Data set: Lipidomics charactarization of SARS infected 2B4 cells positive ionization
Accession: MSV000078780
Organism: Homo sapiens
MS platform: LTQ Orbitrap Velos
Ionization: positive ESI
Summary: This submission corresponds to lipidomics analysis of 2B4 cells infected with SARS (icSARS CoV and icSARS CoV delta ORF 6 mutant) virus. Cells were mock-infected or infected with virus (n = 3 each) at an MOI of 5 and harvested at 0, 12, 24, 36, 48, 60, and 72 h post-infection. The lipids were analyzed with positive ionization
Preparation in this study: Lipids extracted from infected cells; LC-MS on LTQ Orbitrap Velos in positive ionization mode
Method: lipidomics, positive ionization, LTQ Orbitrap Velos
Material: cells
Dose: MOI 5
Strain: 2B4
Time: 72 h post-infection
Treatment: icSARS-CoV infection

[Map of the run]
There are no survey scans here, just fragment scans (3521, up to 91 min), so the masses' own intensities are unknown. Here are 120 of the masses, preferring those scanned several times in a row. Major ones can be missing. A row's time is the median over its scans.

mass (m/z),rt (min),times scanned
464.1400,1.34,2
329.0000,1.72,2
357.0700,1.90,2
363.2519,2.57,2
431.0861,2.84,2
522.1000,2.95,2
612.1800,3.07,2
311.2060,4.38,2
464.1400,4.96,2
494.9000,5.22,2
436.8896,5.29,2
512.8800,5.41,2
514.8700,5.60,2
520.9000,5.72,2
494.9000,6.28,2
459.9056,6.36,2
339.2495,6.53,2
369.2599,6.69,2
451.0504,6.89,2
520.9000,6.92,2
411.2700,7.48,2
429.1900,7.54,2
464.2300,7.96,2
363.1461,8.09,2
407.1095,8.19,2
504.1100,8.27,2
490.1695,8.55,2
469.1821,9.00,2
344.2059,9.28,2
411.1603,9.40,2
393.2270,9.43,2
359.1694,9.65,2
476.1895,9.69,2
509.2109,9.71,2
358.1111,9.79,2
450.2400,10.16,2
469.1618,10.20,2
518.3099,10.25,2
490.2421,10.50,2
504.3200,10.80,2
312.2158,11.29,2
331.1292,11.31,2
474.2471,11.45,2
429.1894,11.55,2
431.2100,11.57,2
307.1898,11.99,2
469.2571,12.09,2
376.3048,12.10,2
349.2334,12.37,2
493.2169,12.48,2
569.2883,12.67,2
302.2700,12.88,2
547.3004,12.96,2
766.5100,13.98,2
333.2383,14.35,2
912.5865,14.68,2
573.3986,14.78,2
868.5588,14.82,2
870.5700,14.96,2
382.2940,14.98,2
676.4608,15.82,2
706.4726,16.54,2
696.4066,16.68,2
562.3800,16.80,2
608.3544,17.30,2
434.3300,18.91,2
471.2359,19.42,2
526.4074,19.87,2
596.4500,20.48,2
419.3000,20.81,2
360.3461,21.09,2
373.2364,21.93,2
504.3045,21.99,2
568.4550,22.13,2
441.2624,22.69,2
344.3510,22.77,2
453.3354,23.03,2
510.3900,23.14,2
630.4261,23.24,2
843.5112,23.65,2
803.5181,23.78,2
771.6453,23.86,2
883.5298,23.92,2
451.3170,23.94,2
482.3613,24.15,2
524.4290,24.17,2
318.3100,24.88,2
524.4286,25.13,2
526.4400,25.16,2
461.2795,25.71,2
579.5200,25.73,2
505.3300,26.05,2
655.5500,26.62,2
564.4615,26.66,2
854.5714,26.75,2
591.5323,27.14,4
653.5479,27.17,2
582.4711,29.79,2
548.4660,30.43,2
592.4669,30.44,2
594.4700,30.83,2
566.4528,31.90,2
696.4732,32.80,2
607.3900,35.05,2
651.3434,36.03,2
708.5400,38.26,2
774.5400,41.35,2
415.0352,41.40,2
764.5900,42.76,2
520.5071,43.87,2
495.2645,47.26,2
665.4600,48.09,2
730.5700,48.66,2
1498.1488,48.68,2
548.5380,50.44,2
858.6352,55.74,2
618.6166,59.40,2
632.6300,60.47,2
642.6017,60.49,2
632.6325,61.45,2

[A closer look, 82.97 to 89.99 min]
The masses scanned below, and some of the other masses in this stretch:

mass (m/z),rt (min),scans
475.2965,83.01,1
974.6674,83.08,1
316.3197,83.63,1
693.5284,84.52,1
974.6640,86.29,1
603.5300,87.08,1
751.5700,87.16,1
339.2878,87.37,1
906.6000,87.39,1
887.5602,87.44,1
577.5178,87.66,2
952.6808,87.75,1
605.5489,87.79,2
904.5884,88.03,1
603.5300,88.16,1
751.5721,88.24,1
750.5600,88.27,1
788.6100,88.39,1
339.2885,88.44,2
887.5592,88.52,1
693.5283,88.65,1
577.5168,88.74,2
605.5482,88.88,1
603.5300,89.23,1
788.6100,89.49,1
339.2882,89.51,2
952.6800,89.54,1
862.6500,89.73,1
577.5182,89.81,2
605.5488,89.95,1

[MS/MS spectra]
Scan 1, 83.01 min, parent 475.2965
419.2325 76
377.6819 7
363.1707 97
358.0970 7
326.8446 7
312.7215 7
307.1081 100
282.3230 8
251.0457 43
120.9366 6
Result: Best ion formula, uncertain: C28H44O4P+. This spectrum alone may not be enough to confirm it.
Fragment ions: m/z 419.2325 C24H36O4P+ loss of C4H8 | m/z 363.1707 C20H28O4P+ | m/z 307.1081 C16H20O4P+ | m/z 251.0457 C12H12O4P+
Candidates for C28H43O4P [M+H]+, with the chance of each: 19% bis(2,4-ditert-butylphenyl) hydrogen phosphate, CC(C)(C)c1ccc(OP(=O)(O)Oc2ccc(C(C)(C)C)cc2C(C)(C)C)c(C(C)(C)C)c1 | 3% bis(3,5-ditert-butyl-4-hydroxyphenyl)phosphinic acid, CC(C)(C)c1cc(P(=O)(O)c2cc(C(C)(C)C)c(O)c(C(C)(C)C)c2)cc(C(C)(C)C)c1O | 3% CC(C)(C)c1cc(-c2cc(C(C)(C)C)cc(C(C)(C)C)c2OP(O)O)c(O)c(C(C)(C)C)c1 | 3% bis(3,5-ditert-butylphenyl) hydrogen phosphate, CC(C)(C)c1cc(OP(=O)(O)Oc2cc(C(C)(C)C)cc(C(C)(C)C)c2)cc(C(C)(C)C)c1 | 72% something else

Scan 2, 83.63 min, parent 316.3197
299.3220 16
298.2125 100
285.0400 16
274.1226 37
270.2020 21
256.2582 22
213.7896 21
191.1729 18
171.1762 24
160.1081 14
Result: Best ion formula, uncertain: C19H42NO2+. This scan alone may not settle the call.

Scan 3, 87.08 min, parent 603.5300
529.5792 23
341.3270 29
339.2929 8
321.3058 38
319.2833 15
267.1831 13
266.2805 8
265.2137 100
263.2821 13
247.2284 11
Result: Composition C39H71O4+; not identified further. This scan alone may not settle the call.

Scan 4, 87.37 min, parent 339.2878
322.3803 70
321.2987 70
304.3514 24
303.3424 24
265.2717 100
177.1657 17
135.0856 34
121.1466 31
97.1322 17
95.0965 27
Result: Composition C21H39O3+; not identified further. This scan alone may not settle the call. Much of the strong signal is not assigned to this ion.

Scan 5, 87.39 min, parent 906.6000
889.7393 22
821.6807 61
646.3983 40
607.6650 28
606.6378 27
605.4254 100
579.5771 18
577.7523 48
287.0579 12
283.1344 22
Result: Best ion formula, uncertain: C47H89NO13P+. This ion alone may not settle the call.

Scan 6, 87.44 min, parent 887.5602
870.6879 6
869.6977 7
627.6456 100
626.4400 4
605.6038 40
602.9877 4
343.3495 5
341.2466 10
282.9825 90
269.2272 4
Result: Likely the lipid PI 38:4 (C47H83O13P, [M+H]+). This scan alone may not settle the call.
Fragment ions: m/z 605.6038 C44H77+ | m/z 341.2466 C23H33O2+ | m/z 269.2272 C20H29+

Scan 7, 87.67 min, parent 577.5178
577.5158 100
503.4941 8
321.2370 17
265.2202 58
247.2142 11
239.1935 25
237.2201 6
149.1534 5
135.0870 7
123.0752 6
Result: Best ion formula, uncertain: C37H69O4+. This scan alone may not settle the call. Much of the strong signal is not assigned to this ion.

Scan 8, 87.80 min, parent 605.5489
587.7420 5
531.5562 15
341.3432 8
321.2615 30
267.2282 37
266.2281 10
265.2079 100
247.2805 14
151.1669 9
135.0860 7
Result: Composition C39H73O4+; not identified further. This scan alone may not settle the call.

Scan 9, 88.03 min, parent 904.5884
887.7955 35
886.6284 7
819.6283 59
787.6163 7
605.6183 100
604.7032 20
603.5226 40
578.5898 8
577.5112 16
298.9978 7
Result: Best ion formula, uncertain: C47H87NO13P+.

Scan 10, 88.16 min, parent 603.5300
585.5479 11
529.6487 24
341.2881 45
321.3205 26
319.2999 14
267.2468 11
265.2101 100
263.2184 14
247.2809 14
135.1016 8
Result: Best ion formula, uncertain: C39H71O4+. This scan alone may not settle the call. Much of the strong signal is not assigned to this ion.

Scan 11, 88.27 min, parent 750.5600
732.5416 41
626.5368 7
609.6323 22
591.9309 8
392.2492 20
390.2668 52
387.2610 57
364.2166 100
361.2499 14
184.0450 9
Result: Candidate ion formulas, none certain: C40H81NO9P+ 0.31. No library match.

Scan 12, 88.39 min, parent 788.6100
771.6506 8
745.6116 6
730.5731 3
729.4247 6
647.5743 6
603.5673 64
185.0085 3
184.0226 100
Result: Best ion formula, uncertain: C44H87NO8P+. This scan alone may not settle the call.

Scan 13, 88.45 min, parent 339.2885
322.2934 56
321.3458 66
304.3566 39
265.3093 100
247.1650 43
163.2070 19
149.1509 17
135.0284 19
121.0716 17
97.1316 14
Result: Composition C21H39O3+; not identified further. This scan alone may not settle the call. Much of the strong signal is not assigned to this ion.

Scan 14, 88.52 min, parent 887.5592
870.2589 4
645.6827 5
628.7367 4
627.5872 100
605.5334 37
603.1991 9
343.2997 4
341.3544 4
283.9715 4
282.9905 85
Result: Best ion formula, uncertain: C47H84O13P+. This ion alone may not settle the call.
Fragment ions: m/z 627.5872 C46H75+ | m/z 605.5334 C35H73O7+

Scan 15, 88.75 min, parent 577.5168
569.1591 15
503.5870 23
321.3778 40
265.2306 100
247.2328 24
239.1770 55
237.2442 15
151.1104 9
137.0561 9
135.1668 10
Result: Composition C37H69O4+; not identified further. This scan alone may not settle the call. Much of the strong signal is not assigned to this ion.

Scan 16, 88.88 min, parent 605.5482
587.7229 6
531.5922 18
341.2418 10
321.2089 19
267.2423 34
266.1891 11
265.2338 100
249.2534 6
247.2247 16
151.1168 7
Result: Composition C39H73O4+; not identified further. This scan alone may not settle the call.

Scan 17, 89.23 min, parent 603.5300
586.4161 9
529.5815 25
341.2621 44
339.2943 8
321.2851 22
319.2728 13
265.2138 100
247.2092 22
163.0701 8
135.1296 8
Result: Best ion formula, uncertain: C39H71O4+. This scan alone may not settle the call.

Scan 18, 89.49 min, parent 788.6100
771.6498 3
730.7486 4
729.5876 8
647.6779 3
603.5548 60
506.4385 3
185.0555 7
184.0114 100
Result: Best ion formula, uncertain: C44H87NO8P+. This scan alone may not settle the call.

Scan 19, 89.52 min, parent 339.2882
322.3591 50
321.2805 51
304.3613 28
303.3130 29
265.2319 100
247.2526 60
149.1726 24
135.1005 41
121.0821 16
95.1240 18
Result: Best ion formula, uncertain: C21H39O3+. Much of the strong signal is not assigned to this ion.

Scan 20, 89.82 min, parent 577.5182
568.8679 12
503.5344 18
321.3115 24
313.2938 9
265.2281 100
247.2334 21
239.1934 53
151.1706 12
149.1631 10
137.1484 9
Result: Composition C37H69O4+; not identified further. This scan alone may not settle the call.

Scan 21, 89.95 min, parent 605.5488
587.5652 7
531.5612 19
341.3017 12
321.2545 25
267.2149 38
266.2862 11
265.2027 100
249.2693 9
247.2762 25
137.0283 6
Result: Best ion formula, uncertain: C39H73O4+.

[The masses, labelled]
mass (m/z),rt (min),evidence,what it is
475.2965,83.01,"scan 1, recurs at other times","tentatively C28H44O4P+ (perhaps background, or a peak's tail)"
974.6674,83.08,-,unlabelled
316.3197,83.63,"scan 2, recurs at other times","tentatively C19H42NO2+ (perhaps background, or a peak's tail)"
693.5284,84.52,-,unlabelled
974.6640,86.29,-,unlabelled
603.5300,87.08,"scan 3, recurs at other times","probably C39H71O4+ (perhaps background, or a peak's tail)"
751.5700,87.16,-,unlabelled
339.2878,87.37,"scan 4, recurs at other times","probably C21H39O3+ (the spectrum may be mixed) (perhaps background, or a peak's tail)"
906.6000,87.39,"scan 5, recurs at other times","tentatively C47H89NO13P+ (perhaps background, or a peak's tail)"
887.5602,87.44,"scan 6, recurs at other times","likely PI 38:4, C47H83O13P [M+H]+ (perhaps background, or a peak's tail)"
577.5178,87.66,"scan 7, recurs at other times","tentatively C37H69O4+ (the spectrum may be mixed) (perhaps background, or a peak's tail)"
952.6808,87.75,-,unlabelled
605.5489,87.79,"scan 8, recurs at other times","probably C39H73O4+ (perhaps background, or a peak's tail)"
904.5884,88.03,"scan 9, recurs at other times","tentatively C47H87NO13P+ (perhaps background, or a peak's tail)"
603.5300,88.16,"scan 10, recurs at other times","tentatively C39H71O4+ (the spectrum may be mixed) (perhaps background, or a peak's tail)"
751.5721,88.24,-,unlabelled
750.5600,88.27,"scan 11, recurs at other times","unlabelled (perhaps background, or a peak's tail)"
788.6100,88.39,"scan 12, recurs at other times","tentatively C44H87NO8P+ (perhaps background, or a peak's tail)"
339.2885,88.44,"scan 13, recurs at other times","probably C21H39O3+ (the spectrum may be mixed) (perhaps background, or a peak's tail)"
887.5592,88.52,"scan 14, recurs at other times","tentatively C47H84O13P+ (perhaps background, or a peak's tail)"
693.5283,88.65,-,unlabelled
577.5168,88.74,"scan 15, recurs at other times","probably C37H69O4+ (the spectrum may be mixed) (perhaps background, or a peak's tail)"
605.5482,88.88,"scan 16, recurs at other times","probably C39H73O4+ (perhaps background, or a peak's tail)"
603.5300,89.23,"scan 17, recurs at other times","tentatively C39H71O4+ (perhaps background, or a peak's tail)"
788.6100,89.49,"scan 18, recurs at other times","tentatively C44H87NO8P+ (perhaps background, or a peak's tail)"
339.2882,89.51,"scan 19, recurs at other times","tentatively C21H39O3+ (the spectrum may be mixed) (perhaps background, or a peak's tail)"
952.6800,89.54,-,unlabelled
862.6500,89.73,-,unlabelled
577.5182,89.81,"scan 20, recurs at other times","probably C37H69O4+ (perhaps background, or a peak's tail)"
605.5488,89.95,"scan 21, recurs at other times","tentatively C39H73O4+ (perhaps background, or a peak's tail)"